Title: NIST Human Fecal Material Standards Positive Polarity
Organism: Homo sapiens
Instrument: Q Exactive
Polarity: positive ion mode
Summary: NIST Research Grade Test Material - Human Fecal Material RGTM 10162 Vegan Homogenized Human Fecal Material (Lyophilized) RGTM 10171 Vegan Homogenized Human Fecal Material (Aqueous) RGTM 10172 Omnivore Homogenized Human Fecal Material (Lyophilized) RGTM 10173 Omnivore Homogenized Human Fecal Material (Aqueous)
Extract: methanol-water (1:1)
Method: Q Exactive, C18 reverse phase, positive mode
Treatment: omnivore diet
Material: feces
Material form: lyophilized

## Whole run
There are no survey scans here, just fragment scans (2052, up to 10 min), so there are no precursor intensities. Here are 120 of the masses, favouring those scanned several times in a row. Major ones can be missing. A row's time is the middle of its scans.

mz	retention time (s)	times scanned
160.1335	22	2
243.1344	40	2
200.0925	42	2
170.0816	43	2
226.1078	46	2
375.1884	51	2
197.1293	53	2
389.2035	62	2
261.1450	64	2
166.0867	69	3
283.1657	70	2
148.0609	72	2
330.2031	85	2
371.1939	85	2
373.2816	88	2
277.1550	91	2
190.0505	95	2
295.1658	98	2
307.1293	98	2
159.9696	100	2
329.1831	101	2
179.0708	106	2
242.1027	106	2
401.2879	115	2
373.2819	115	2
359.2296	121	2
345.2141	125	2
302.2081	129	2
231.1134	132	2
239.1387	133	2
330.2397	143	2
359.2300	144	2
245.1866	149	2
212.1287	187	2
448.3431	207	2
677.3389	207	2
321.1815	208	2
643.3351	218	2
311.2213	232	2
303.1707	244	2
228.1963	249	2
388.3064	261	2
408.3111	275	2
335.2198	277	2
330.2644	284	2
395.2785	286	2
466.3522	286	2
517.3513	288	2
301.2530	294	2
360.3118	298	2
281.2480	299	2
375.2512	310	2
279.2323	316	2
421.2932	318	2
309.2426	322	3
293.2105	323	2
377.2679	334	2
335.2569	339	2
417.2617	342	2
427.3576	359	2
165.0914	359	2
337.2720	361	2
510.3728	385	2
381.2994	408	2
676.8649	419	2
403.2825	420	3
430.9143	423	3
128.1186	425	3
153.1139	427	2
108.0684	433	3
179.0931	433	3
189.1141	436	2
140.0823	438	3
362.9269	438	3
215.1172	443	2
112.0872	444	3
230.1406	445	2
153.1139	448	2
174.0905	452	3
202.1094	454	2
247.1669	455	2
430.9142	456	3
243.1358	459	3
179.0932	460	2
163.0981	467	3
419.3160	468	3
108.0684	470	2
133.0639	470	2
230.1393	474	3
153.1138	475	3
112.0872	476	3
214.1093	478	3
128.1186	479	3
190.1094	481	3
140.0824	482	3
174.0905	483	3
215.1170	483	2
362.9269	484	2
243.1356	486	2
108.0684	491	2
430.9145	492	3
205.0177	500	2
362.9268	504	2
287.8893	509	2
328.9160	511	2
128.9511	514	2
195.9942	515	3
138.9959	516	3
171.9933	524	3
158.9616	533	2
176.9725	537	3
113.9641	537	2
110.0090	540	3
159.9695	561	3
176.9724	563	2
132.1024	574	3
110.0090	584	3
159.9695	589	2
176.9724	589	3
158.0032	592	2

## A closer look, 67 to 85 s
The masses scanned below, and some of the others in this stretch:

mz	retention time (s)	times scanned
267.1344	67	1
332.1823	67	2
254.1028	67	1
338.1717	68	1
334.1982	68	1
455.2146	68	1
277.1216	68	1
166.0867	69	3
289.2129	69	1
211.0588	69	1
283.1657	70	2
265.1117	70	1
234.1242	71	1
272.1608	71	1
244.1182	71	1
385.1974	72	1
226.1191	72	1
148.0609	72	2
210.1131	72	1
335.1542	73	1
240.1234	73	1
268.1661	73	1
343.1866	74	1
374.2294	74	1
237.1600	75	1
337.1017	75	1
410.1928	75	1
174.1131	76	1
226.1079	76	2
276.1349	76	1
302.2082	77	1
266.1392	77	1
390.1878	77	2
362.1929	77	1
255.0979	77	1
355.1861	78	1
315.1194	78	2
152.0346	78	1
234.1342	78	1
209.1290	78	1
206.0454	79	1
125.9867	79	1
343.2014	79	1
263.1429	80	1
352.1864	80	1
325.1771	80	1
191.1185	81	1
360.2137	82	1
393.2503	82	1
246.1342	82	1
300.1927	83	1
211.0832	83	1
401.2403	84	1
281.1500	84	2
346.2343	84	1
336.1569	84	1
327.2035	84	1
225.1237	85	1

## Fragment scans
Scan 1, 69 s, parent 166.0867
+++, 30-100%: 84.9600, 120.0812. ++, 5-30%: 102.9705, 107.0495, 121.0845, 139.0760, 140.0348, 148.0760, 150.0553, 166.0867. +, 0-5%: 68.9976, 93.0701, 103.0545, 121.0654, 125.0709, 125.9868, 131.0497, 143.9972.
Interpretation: Ion C9H12NO2+, likely [M+H]+ of C9H11NO2; structure open.
Peak formulas, by exact mass:
- 107.0495 = C7H7O+ (loss of C2H5NO)
- 120.0812 = C8H10N+ (loss of CH2O2)
- 139.0760 = C8H11O2+ (loss of HCN)
- 148.0760 = C9H10NO+ (loss of H2O)
- 150.0553 = C8H8NO2+ (loss of CH4)
- 166.0867 = C9H12NO2+ precursor
Possible structures for C9H11NO2 [M+H]+ (probability):
- 41% Phenylalanine, NC(Cc1ccccc1)C(=O)O
- 59% none of these

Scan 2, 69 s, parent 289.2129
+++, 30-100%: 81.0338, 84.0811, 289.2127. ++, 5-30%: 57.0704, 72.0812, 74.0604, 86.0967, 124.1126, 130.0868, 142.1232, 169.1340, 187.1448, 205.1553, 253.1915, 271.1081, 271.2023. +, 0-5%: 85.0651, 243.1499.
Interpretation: Ion C14H29N2O4+, likely [M+H]+ of C14H28N2O4; structure open.
Peak formulas, by exact mass:
- 57.0704 = C4H9+
- 72.0812 = C4H10N+
- 74.0604 = C3H8NO+
- 81.0338 = C5H5O+
- 84.0811 = C5H10N+
- 85.0651 = C5H9O+
- 86.0967 = C5H12N+
- 124.1126 = C8H14N+ (loss of C6H15NO4)
- 130.0868 = C6H12NO2+ (loss of C8H17NO2)
- 142.1232 = C8H16NO+ (loss of C6H13NO3)
- 169.1340 = C9H17N2O+ (loss of C5H12O3)
- 187.1448 = C9H19N2O2+ (loss of C5H10O2)
- 205.1553 = C9H21N2O3+ (loss of C5H8O)
- 253.1915 = C14H25N2O2+ (loss of 2 H2O)
- 271.2023 = C14H27N2O3+ (loss of H2O)
- 289.2127 = C14H29N2O4+ precursor

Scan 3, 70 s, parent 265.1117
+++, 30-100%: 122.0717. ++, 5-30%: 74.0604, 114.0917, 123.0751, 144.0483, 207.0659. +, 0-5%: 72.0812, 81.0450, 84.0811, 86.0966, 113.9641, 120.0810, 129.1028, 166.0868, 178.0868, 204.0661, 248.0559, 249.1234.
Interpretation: The ion is C12H17N4OS+. Likely class: Diazines.
Peak formulas, by exact mass:
- 74.0604 = C3H8NO+ (loss of C9H9N3S)
- 114.0917 = C6H12NO+ (loss of C6H5N3S)
- 122.0717 = C6H8N3+ (loss of C6H9NOS)
- 144.0483 = C6H10NOS+ (loss of C6H7N3)

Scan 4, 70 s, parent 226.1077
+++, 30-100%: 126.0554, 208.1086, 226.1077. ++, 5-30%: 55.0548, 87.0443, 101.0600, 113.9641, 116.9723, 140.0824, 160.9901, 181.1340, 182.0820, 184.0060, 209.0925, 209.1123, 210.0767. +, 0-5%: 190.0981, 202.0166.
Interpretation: Tentative composition C11H16NO4+.

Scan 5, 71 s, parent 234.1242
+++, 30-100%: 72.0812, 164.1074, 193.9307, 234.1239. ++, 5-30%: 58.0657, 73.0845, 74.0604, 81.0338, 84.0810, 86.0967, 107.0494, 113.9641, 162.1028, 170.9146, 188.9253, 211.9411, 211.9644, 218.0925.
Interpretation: Tentative composition C12H16N3O2+. This spectrum alone may not be enough to confirm it.
Peak formulas, by exact mass:
- 58.0657 = C3H8N+ (loss of C9H8N2O2)
- 72.0812 = C4H10N+ (loss of C8H6N2O2)
- 74.0604 = C3H8NO+ (loss of C9H8N2O)
- 81.0338 = C5H5O+ (loss of C7H11N3O)
- 84.0810 = C5H10N+ (loss of C7H6N2O2)
- 86.0967 = C5H12N+ (loss of C7H4N2O2)
- 107.0494 = C7H7O+ (loss of C5H9N3O)
- 162.1028 = C9H12N3+ (loss of C3H4O2)
- 164.1074 = C10H14NO+ (loss of C2H2N2O)
- 218.0925 = C11H12N3O2+ (loss of CH4)
- 234.1239 = C12H16N3O2+ precursor

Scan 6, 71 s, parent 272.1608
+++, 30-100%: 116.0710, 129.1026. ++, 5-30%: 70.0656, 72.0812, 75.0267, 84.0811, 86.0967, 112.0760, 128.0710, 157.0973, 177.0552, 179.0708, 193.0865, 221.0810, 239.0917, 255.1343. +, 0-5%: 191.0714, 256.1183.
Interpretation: The ion is C12H22N3O4+.
Peak formulas, by exact mass:
- 70.0656 = C4H8N+
- 72.0812 = C4H10N+
- 84.0811 = C5H10N+ (loss of C7H12N2O4)
- 86.0967 = C5H12N+ (loss of C7H10N2O4)
- 112.0760 = C6H10NO+ (loss of C6H12N2O3)
- 116.0710 = C5H10NO2+ (loss of C7H12N2O2)
- 128.0710 = C6H10NO2+ (loss of C6H12N2O2)
- 129.1026 = C6H13N2O+ (loss of C6H9NO3)
- 157.0973 = C7H13N2O2+ (loss of C5H9NO2)
- 179.0708 = C10H11O3+
- 193.0865 = C11H13O3+
- 255.1343 = C12H19N2O4+ (loss of NH3)

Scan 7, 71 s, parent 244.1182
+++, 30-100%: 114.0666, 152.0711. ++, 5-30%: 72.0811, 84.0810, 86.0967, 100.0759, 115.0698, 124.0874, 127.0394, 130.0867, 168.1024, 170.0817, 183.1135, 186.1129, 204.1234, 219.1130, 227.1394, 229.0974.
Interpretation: The ion is C11H18NO5+. This scan alone may not settle the call.

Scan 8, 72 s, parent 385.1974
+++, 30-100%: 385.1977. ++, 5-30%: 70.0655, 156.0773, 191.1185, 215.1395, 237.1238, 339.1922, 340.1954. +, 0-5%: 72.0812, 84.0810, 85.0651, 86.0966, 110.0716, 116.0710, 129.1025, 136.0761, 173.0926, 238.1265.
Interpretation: Formula C18H28N2O7 ([M+H]+), rings plus double bonds: 6. No structure assigned.
Peak formulas, by exact mass:
- 70.0655 = C4H8N+
- 72.0812 = C4H10N+
- 84.0810 = C5H10N+
- 85.0651 = C5H9O+
- 86.0966 = C5H12N+
- 116.0710 = C5H10NO2+
- 129.1025 = C6H13N2O+
- 136.0761 = C8H10NO+
- 173.0926 = C7H13N2O3+
- 191.1185 = C11H15N2O+ (loss of C7H14O6)
- 215.1395 = C10H19N2O3+ (loss of C8H10O4)
- 237.1238 = C12H17N2O3+ (loss of C6H12O4)
- 339.1922 = C17H27N2O5+ (loss of CH2O2)
- 385.1977 = C18H29N2O7+ precursor

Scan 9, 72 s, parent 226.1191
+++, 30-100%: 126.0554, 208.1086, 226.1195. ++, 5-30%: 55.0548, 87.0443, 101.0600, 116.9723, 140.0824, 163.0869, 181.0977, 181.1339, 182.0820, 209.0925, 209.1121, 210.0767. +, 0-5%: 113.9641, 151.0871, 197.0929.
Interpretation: Ion C10H16N3O3+, likely [M+H]+ of C10H15N3O3; structure open.
Peak formulas, by exact mass:
- 55.0548 = C4H7+ (loss of C6H9N3O3)
- 87.0443 = C4H7O2+ (loss of C6H9N3O)
- 101.0600 = C5H9O2+ (loss of C5H7N3O)
- 126.0554 = C6H8NO2+ (loss of C4H8N2O)
- 140.0824 = C6H10N3O+ (loss of C4H6O2)
- 151.0871 = C8H11N2O+ (loss of C2H5NO2)
- 163.0869 = C9H11N2O+ (loss of CH5NO2)
- 181.0977 = C9H13N2O2+ (loss of CH3NO)
- 182.0820 = C9H12NO3+ (loss of CH4N2)
- 197.0929 = C9H13N2O3+ (loss of CH3N)
- 208.1086 = C10H14N3O2+ (loss of H2O)
- 209.0925 = C10H13N2O3+ (loss of NH3)
- 226.1195 = C10H16N3O3+ precursor

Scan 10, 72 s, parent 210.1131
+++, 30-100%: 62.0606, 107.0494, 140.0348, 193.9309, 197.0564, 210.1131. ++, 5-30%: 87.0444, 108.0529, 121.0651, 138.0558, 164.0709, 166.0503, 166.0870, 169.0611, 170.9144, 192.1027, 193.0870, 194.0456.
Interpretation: Ion C11H16NO3+, likely [M+H]+ of C11H15NO3; structure open.
Peak formulas, by exact mass:
- 62.0606 = C2H8NO+ (loss of C9H8O2)
- 87.0444 = C4H7O2+ (loss of C7H9NO)
- 107.0494 = C7H7O+ (loss of C4H9NO2)
- 121.0651 = C8H9O+ (loss of C3H7NO2)
- 138.0558 = C7H8NO2+ (loss of C4H8O)
- 140.0348 = C6H6NO3+ (loss of C5H10)
- 164.0709 = C9H10NO2+ (loss of C2H6O)
- 166.0503 = C8H8NO3+ (loss of C3H8)
- 166.0870 = C9H12NO2+ (loss of C2H4O)
- 192.1027 = C11H14NO2+ (loss of H2O)
- 193.0870 = C11H13O3+ (loss of NH3)
- 210.1131 = C11H16NO3+ precursor
Possible structures for C11H15NO3 [M+H]+ (probability):
- 14% N-(2-hydroxyethyl)-3-(4-hydroxyphenyl)propanamide, O=C(CCc1ccc(O)cc1)NCCO
- 11% NCCOC(=O)CCc1ccc(O)cc1 (in silico)
- 75% none of these

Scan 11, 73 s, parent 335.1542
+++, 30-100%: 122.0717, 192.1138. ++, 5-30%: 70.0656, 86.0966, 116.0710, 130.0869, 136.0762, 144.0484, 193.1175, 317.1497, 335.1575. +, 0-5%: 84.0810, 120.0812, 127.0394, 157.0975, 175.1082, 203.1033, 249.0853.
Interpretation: Ion C16H23N4O2S+, likely [M]+ of C16H23N4O2S; structure open. Likely class: Diazines.
Peak formulas, by exact mass:
- 70.0656 = C4H8N+
- 84.0810 = C5H10N+
- 86.0966 = C5H12N+
- 116.0710 = C5H10NO2+
- 120.0812 = C8H10N+
- 122.0717 = C6H8N3+
- 130.0869 = C6H12NO2+
- 136.0762 = C8H10NO+ (loss of C8H13N3OS)
- 144.0484 = C6H10NOS+ (loss of C10H13N3O)
- 192.1138 = C10H14N3O+ (loss of C6H9NOS)
- 335.1575 = C16H23N4O2S+ precursor
Possible structures for C16H23N4O2S [M]+ (probability):
- 8% CCCC(=O)Nc1nc(C)ncc1C[n+]1csc(CCO)c1C (in silico)
- 8% CCCC(=O)OCCc1sc[n+](Cc2cnc(C)nc2N)c1C (in silico)
- 84% none of these

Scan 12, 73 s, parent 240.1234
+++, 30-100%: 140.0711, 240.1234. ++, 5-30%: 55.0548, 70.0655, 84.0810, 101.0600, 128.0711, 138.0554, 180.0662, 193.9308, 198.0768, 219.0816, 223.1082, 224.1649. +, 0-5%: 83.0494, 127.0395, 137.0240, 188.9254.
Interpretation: Ion C12H18NO4+, likely [M+H]+ of C12H17NO4; structure open.
Peak formulas, by exact mass:
- 55.0548 = C4H7+ (loss of C8H11NO4)
- 70.0655 = C4H8N+ (loss of C8H10O4)
- 83.0494 = C5H7O+ (loss of C7H11NO3)
- 84.0810 = C5H10N+ (loss of C7H8O4)
- 101.0600 = C5H9O2+ (loss of C7H9NO2)
- 127.0395 = C6H7O3+ (loss of C6H11NO)
- 128.0711 = C6H10NO2+ (loss of C6H8O2)
- 137.0240 = C7H5O3+ (loss of C5H13NO)
- 138.0554 = C7H8NO2+ (loss of C5H10O2)
- 140.0711 = C7H10NO2+ (loss of C5H8O2)
- 180.0662 = C9H10NO3+ (loss of C3H8O)
- 198.0768 = C9H12NO4+ (loss of C3H6)
- 240.1234 = C12H18NO4+ precursor

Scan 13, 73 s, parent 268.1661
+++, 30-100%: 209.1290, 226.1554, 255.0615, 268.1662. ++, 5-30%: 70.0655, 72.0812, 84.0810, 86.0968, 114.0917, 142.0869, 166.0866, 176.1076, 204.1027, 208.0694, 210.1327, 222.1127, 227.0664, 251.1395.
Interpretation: Tentative composition C13H22N3O3+.
Peak formulas, by exact mass:
- 70.0655 = C4H8N+ (loss of C9H14N2O3)
- 72.0812 = C4H10N+ (loss of C9H12N2O3)
- 84.0810 = C5H10N+ (loss of C8H12N2O3)
- 86.0968 = C5H12N+ (loss of C8H10N2O3)
- 114.0917 = C6H12NO+ (loss of C7H10N2O2)
- 142.0869 = C7H12NO2+ (loss of C6H10N2O)
- 166.0866 = C9H12NO2+ (loss of C4H10N2O)
- 176.1076 = C11H14NO+ (loss of C2H8N2O2)
- 204.1027 = C12H14NO2+
- 209.1290 = C11H17N2O2+ (loss of C2H5NO)
- 222.1127 = C12H16NO3+ (loss of CH6N2)
- 226.1554 = C11H20N3O2+ (loss of C2H2O)
- 251.1395 = C13H19N2O3+ (loss of NH3)
- 268.1662 = C13H22N3O3+ precursor

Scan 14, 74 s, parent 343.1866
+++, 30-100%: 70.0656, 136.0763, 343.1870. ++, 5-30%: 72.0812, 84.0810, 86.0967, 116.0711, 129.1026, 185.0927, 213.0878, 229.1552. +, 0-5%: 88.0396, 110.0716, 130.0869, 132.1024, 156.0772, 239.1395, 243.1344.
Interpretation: Tentative composition C16H27N2O6+.
Peak formulas, by exact mass:
- 70.0656 = C4H8N+
- 72.0812 = C4H10N+
- 84.0810 = C5H10N+
- 86.0967 = C5H12N+
- 88.0396 = C3H6NO2+
- 116.0711 = C5H10NO2+
- 129.1026 = C6H13N2O+
- 130.0869 = C6H12NO2+
- 132.1024 = C6H14NO2+
- 136.0763 = C8H10NO+
- 185.0927 = C8H13N2O3+ (loss of C8H14O3)
- 213.0878 = C9H13N2O4+ (loss of C7H14O2)
- 229.1552 = C11H21N2O3+ (loss of C5H6O3)
- 239.1395 = C12H19N2O3+ (loss of C4H8O3)
- 243.1344 = C11H19N2O4+ (loss of C5H8O2)
- 343.1870 = C16H27N2O6+ precursor

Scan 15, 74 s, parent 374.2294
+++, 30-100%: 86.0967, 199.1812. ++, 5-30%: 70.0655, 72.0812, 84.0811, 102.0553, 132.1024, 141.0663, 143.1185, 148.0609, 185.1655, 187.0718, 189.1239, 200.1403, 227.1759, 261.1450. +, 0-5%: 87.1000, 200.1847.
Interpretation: Ion C17H32N3O6+, likely [M+H]+ of C17H31N3O6; structure open.
Peak formulas, by exact mass:
- 70.0655 = C4H8N+
- 72.0812 = C4H10N+
- 84.0811 = C5H10N+
- 86.0967 = C5H12N+
- 102.0553 = C4H8NO2+
- 132.1024 = C6H14NO2+
- 141.0663 = C6H9N2O2+
- 143.1185 = C7H15N2O+
- 148.0609 = C5H10NO4+
- 185.1655 = C10H21N2O+ (loss of C7H11NO5)
- 187.0718 = C7H11N2O4+ (loss of C10H21NO2)
- 189.1239 = C8H17N2O3+ (loss of C9H15NO3)
- 199.1812 = C11H23N2O+ (loss of C6H9NO5)
- 200.1403 = C9H18N3O2+ (loss of C8H14O4)
- 227.1759 = C12H23N2O2+ (loss of C5H9NO4)
- 261.1450 = C11H21N2O5+ (loss of C6H11NO)
Possible structures for C17H31N3O6 [M+H]+ (probability):
- 11% Leu-Leu-Glu, CC(C)CC(N)C(=O)NC(CC(C)C)C(=O)NC(CCC(=O)O)C(=O)O
- 6% Ile-Leu-Glu, CCC(C)C(N)C(=O)NC(CC(C)C)C(=O)NC(CCC(=O)O)C(=O)O
- 4% Ile-Ile-Glu, CCC(C)C(N)C(=O)NC(C(=O)NC(CCC(=O)O)C(=O)O)C(C)CC
- 79% none of these

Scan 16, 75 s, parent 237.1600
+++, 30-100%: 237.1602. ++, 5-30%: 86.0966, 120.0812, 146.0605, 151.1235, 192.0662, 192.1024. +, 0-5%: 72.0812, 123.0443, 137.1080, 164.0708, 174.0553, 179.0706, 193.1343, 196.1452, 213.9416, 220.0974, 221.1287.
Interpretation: Tentative composition C13H21N2O2+. This scan alone may not settle the call.
Peak formulas, by exact mass:
- 72.0812 = C4H10N+ (loss of C9H11NO2)
- 86.0966 = C5H12N+ (loss of C8H9NO2)
- 120.0812 = C8H10N+ (loss of C5H11NO2)
- 123.0443 = C7H7O2+ (loss of C6H14N2)
- 137.1080 = C8H13N2+ (loss of C5H8O2)
- 151.1235 = C9H15N2+ (loss of C4H6O2)
- 164.0708 = C9H10NO2+ (loss of C4H11N)
- 192.1024 = C11H14NO2+ (loss of C2H7N)
- 193.1343 = C11H17N2O+ (loss of C2H4O)
- 221.1287 = C12H17N2O2+ (loss of CH4)
- 237.1602 = C13H21N2O2+ precursor

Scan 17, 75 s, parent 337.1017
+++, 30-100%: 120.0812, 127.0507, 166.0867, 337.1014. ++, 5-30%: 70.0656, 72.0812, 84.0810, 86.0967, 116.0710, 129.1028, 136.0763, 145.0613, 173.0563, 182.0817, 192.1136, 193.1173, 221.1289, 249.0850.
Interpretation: Ion C13H18N2NaO7+, likely [M+Na]+ of C13H18N2O7; structure open. Another ion of the same compound would help confirm this.
Peak formulas, by exact mass:
- 70.0656 = C4H8N+
- 72.0812 = C4H10N+
- 84.0810 = C5H10N+
- 86.0967 = C5H12N+
- 116.0710 = C5H10NO2+
- 120.0812 = C8H10N+
- 127.0507 = C5H7N2O2+
- 129.1028 = C6H13N2O+
- 136.0763 = C8H10NO+
- 145.0613 = C5H9N2O3+ (loss of C8H9NaO4)
- 166.0867 = C9H12NO2+ (loss of C4H6NNaO5)
- 173.0563 = C6H9N2O4+ (loss of C7H9NaO3)
- 182.0817 = C9H12NO3+ (loss of C4H6NNaO4)
- 249.0850 = C10H14N2NaO4+ (loss of C3H4O3)
- 337.1014 = C13H18N2NaO7+ precursor

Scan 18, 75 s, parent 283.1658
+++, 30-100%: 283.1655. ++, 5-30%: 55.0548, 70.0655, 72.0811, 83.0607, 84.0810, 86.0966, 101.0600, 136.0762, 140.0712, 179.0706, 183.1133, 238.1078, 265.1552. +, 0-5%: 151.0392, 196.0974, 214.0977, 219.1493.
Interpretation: Tentative composition C14H23N2O4+.
Peak formulas, by exact mass:
- 55.0548 = C4H7+
- 70.0655 = C4H8N+
- 72.0811 = C4H10N+
- 83.0607 = C4H7N2+
- 84.0810 = C5H10N+ (loss of C9H13NO4)
- 86.0966 = C5H12N+ (loss of C9H11NO4)
- 101.0600 = C5H9O2+ (loss of C9H14N2O2)
- 136.0762 = C8H10NO+ (loss of C6H13NO3)
- 140.0712 = C7H10NO2+ (loss of C7H13NO2)
- 151.0392 = C8H7O3+ (loss of C6H16N2O)
- 179.0706 = C10H11O3+ (loss of C4H12N2O)
- 183.1133 = C9H15N2O2+ (loss of C5H8O2)
- 196.0974 = C10H14NO3+ (loss of C4H9NO)
- 219.1493 = C13H19N2O+ (loss of CH2O2 + H2O)
- 238.1078 = C12H16NO4+ (loss of C2H7N)
- 265.1552 = C14H21N2O3+ (loss of H2O)
- 283.1655 = C14H23N2O4+ precursor

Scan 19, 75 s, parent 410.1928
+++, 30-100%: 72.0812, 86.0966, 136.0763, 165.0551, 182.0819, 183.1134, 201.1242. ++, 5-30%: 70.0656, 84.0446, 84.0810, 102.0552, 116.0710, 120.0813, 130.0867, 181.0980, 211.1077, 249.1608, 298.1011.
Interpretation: Ion C19H28N3O7+, likely [M+H]+ of C19H27N3O7; structure open. Likely class: Polypeptides.
Peak formulas, by exact mass:
- 70.0656 = C4H8N+
- 72.0812 = C4H10N+
- 84.0446 = C4H6NO+
- 84.0810 = C5H10N+
- 86.0966 = C5H12N+
- 102.0552 = C4H8NO2+
- 116.0710 = C5H10NO2+
- 120.0813 = C8H10N+
- 130.0867 = C6H12NO2+
- 136.0763 = C8H10NO+
- 165.0551 = C9H9O3+
- 181.0980 = C9H13N2O2+
- 182.0819 = C9H12NO3+
- 183.1134 = C9H15N2O2+
- 201.1242 = C9H17N2O3+
- 211.1077 = C10H15N2O3+ (loss of C9H13NO4)
- 249.1608 = C14H21N2O2+ (loss of C5H7NO5)
Possible structures for C19H27N3O7 [M+H]+ (probability):
- 5% Leu-Asp-Tyr, CC(C)CC(N)C(=O)NC(CC(=O)O)C(=O)NC(Cc1ccc(O)cc1)C(=O)O
- 4% Asp-Leu-Tyr, CC(C)CC(NC(=O)C(N)CC(=O)O)C(=O)NC(Cc1ccc(O)cc1)C(=O)O
- 3% Glu-Val-Tyr, CC(C)C(NC(=O)C(N)CCC(=O)O)C(=O)NC(Cc1ccc(O)cc1)C(=O)O
- 88% none of these

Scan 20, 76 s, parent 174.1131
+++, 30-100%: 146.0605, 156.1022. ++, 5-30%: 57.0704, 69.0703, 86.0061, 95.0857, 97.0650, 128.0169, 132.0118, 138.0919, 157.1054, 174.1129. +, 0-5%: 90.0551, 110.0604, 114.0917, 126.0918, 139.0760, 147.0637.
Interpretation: Ion C8H16NO3+, likely [M+H]+ of C8H15NO3; structure open.

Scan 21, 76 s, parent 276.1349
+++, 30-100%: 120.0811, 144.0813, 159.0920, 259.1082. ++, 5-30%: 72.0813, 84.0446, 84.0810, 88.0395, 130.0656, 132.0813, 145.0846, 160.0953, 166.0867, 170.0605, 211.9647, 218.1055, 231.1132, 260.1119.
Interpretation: [M+H]+ of C14H17N3O3; probably tryptophylalanine, CC(NC(=O)C(N)Cc1c[nH]c2ccccc12)C(=O)O or a near isomer. Likely class: Carboxylic acids and derivatives.
Peak formulas, by exact mass:
- 72.0813 = C4H10N+
- 84.0446 = C4H6NO+ (loss of C10H12N2O2)
- 84.0810 = C5H10N+ (loss of C9H8N2O3)
- 88.0395 = C3H6NO2+ (loss of C11H12N2O)
- 120.0811 = C8H10N+ (loss of C6H8N2O3)
- 130.0656 = C9H8N+ (loss of C5H10N2O3)
- 132.0813 = C9H10N+ (loss of C5H8N2O3)
- 144.0813 = C10H10N+ (loss of C4H8N2O3)
- 159.0920 = C10H11N2+ (loss of C4H7NO3)
- 166.0867 = C9H12NO2+ (loss of C5H6N2O)
- 170.0605 = C11H8NO+ (loss of C3H10N2O2)
- 218.1055 = C12H14N2O2+•
- 231.1132 = C13H15N2O2+ (loss of CH3NO)
- 259.1082 = C14H15N2O3+ (loss of NH3)

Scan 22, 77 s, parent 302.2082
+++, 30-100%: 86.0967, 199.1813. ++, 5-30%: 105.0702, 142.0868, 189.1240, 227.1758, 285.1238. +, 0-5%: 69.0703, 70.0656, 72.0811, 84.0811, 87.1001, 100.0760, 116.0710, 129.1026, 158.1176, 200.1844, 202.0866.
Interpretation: Ion C14H28N3O4+, likely [M+H]+ of C14H27N3O4; structure open.
Peak formulas, by exact mass:
- 70.0656 = C4H8N+
- 72.0811 = C4H10N+
- 84.0811 = C5H10N+
- 86.0967 = C5H12N+
- 105.0702 = C8H9+
- 142.0868 = C7H12NO2+ (loss of C7H16N2O2)
- 189.1240 = C8H17N2O3+ (loss of C6H11NO)
- 199.1813 = C11H23N2O+ (loss of C3H5NO3)
- 227.1758 = C12H23N2O2+ (loss of C2H5NO2)

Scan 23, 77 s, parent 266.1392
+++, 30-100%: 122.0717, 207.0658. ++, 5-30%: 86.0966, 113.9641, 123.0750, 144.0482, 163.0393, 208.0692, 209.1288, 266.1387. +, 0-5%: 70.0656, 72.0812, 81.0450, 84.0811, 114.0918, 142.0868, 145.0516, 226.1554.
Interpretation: Ion C14H20NO4+, likely [M]+ of C14H20NO4; structure open. This scan alone may not settle the call.
Peak formulas, by exact mass:
- 70.0656 = C4H8N+ (loss of C10H12O4)
- 84.0811 = C5H10N+ (loss of C9H10O4)
- 86.0966 = C5H12N+ (loss of C9H8O4)
- 114.0918 = C6H12NO+ (loss of C8H8O3)
- 163.0393 = C9H7O3+ (loss of C5H13NO)
- 207.0658 = C11H11O4+ (loss of C3H9N)
- 266.1387 = C14H20NO4+ precursor
Possible structures for C14H20NO4 [M]+ (probability):
- 26% Caffeoylcholine, C[N+](C)(C)CCOC(=O)C=Cc1ccc(O)c(O)c1
- 74% none of these

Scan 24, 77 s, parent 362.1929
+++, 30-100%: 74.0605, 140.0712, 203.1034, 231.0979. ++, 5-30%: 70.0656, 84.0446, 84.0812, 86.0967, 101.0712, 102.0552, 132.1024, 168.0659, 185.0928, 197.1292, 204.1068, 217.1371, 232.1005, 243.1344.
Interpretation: Ion C15H28N3O7+, likely [M+H]+ of C15H27N3O7; structure open. Likely class: Polypeptides.
Peak formulas, by exact mass:
- 70.0656 = C4H8N+
- 74.0605 = C3H8NO+
- 84.0446 = C4H6NO+
- 84.0812 = C5H10N+
- 86.0967 = C5H12N+
- 101.0712 = C4H9N2O+
- 102.0552 = C4H8NO2+
- 132.1024 = C6H14NO2+
- 140.0712 = C7H10NO2+
- 168.0659 = C8H10NO3+ (loss of C7H18N2O4)
- 185.0928 = C8H13N2O3+ (loss of C7H15NO4)
- 197.1292 = C10H17N2O2+ (loss of C5H11NO5)
- 203.1034 = C8H15N2O4+ (loss of C7H13NO3)
- 231.0979 = C9H15N2O5+ (loss of C6H13NO2)
- 243.1344 = C11H19N2O4+ (loss of C4H9NO3)
Possible structures for C15H27N3O7 [M+H]+ (probability):
- 25% Thr-Glu-Leu, CC(C)CC(NC(=O)C(CCC(=O)O)NC(=O)C(N)C(C)O)C(=O)O
- 9% Thr-Glu-Ile, CCC(C)C(NC(=O)C(CCC(=O)O)NC(=O)C(N)C(C)O)C(=O)O
- 66% none of these

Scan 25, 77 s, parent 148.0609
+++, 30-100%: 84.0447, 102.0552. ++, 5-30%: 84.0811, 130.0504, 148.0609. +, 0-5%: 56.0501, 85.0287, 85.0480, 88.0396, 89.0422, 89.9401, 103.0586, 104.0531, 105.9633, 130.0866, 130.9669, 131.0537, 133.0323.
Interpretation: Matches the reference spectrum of glutamic acid. Formula C5H9NO4, ion [M+H]+, structure C(N)(CCC(=O)O)C(=O)O. Compound class: Organic acids and derivatives / Carboxylic acids and derivatives.
Peak formulas, by exact mass:
- 56.0501 = C3H6N+ (loss of C2H4O4)
- 84.0447 = C4H6NO+ (loss of CH2O2 + H2O)
- 85.0287 = C4H5O2+ (loss of CH5NO2)
- 102.0552 = C4H8NO2+ (loss of CH2O2)
- 130.0504 = C5H8NO3+ (loss of H2O)
- 148.0609 = C5H10NO4+ precursor

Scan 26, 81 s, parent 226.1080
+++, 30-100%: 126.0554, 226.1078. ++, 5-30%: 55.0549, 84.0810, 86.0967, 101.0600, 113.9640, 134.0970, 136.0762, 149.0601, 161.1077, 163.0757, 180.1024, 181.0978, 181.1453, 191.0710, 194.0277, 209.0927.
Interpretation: Ion C11H16NO4+, likely [M+H]+ of C11H15NO4; structure open.
Peak formulas, by exact mass:
- 55.0549 = C4H7+ (loss of C7H9NO4)
- 84.0810 = C5H10N+ (loss of C6H6O4)
- 86.0967 = C5H12N+ (loss of C6H4O4)
- 101.0600 = C5H9O2+ (loss of C6H7NO2)
- 126.0554 = C6H8NO2+ (loss of C5H8O2)
- 134.0970 = C9H12N+ (loss of C2H4O4)
- 136.0762 = C8H10NO+ (loss of C3H6O3)
- 149.0601 = C9H9O2+ (loss of C2H7NO2)
- 163.0757 = C10H11O2+ (loss of CH5NO2)
- 180.1024 = C10H14NO2+ (loss of CH2O2)
- 191.0710 = C11H11O3+ (loss of H2O + NH3)
- 226.1078 = C11H16NO4+ precursor

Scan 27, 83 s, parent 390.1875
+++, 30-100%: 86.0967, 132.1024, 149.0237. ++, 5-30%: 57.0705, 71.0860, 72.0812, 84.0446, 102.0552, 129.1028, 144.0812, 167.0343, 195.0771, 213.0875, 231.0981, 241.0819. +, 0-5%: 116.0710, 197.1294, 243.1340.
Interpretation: Tentatively Glu-Glu-Ile, CCC(C)C(NC(=O)C(CCC(=O)O)NC(=O)C(N)CCC(=O)O)C(=O)O or a related isomer (C16H27N3O8, [M+H]+). Likely class: Polypeptides.
Peak formulas, by exact mass:
- 57.0705 = C4H9+
- 71.0860 = C5H11+
- 72.0812 = C4H10N+
- 84.0446 = C4H6NO+
- 86.0967 = C5H12N+
- 102.0552 = C4H8NO2+
- 116.0710 = C5H10NO2+
- 129.1028 = C6H13N2O+
- 132.1024 = C6H14NO2+
- 144.0812 = C10H10N+
- 149.0237 = C8H5O3+
- 167.0343 = C8H7O4+
- 195.0771 = C9H11N2O3+ (loss of C7H17NO5)
- 197.1294 = C10H17N2O2+ (loss of C6H11NO6)
- 213.0875 = C9H13N2O4+ (loss of C7H15NO4)
- 231.0981 = C9H15N2O5+ (loss of C7H13NO3)
- 241.0819 = C10H13N2O5+ (loss of C6H15NO3)
- 243.1340 = C11H19N2O4+ (loss of C5H9NO4)

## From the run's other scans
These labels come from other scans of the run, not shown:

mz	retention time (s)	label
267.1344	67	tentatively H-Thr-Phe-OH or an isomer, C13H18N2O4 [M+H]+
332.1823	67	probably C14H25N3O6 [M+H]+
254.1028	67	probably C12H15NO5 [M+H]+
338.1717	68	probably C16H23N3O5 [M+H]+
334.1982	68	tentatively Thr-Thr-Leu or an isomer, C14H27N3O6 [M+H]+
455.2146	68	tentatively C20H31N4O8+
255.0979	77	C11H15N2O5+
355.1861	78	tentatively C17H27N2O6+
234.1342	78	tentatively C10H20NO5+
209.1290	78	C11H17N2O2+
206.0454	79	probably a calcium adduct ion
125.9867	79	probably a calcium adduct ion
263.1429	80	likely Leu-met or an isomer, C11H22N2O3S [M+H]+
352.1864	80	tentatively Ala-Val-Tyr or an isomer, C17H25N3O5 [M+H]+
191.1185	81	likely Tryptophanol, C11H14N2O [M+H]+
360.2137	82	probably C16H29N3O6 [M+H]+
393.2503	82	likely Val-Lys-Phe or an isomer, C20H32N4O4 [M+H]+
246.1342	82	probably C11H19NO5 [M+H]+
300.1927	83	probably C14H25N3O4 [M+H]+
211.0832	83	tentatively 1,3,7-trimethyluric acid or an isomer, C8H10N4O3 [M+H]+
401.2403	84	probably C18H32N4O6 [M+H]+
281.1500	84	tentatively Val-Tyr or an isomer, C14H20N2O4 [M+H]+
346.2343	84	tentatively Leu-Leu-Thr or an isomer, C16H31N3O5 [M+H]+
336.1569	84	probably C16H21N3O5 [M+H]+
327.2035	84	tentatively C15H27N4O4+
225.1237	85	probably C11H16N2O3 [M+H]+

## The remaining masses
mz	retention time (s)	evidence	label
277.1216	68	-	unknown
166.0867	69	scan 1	probably C9H11NO2 [M+H]+
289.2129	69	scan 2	probably C14H28N2O4 [M+H]+
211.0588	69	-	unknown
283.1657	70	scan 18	tentatively C14H23N2O4+
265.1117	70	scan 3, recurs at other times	C12H17N4OS+ (perhaps background, or a peak's tail)
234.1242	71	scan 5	tentatively C12H16N3O2+
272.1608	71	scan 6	C12H22N3O4+
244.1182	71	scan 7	probably C11H18NO5+
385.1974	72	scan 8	probably C18H28N2O7 [M+H]+
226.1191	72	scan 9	probably C10H15N3O3 [M+H]+
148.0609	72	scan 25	putatively glutamic acid, C5H9NO4 [M+H]+
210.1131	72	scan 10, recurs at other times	probably C11H15NO3 [M+H]+ (perhaps background, or a peak's tail)
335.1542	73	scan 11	probably C16H23N4O2S [M]+
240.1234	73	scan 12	probably C12H17NO4 [M+H]+
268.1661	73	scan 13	tentatively C13H22N3O3+
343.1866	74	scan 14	tentatively C16H27N2O6+
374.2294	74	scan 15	probably C17H31N3O6 [M+H]+
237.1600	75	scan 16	tentatively C13H21N2O2+
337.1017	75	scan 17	probably C13H18N2O7 [M+Na]+
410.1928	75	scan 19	probably C19H27N3O7 [M+H]+
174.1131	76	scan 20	probably C8H15NO3 [M+H]+
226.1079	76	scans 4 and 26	probably C11H15NO4 [M+H]+
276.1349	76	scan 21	likely tryptophylalanine or an isomer, C14H17N3O3 [M+H]+
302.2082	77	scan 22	probably C14H27N3O4 [M+H]+
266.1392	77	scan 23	probably C14H20NO4 [M]+
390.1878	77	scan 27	tentatively Glu-Glu-Ile or an isomer, C16H27N3O8 [M+H]+
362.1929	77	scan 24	probably C15H27N3O7 [M+H]+
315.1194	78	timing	probably [M+H]+ of the molecule that gives 337.1017 (C13H18N2O7)
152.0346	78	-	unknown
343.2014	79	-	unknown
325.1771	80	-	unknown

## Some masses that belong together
- At 75 s, 2 masses probably come from one molecule, C13H18N2O7: 337.1017 [M+Na]+ and 315.1194 [M+H]+.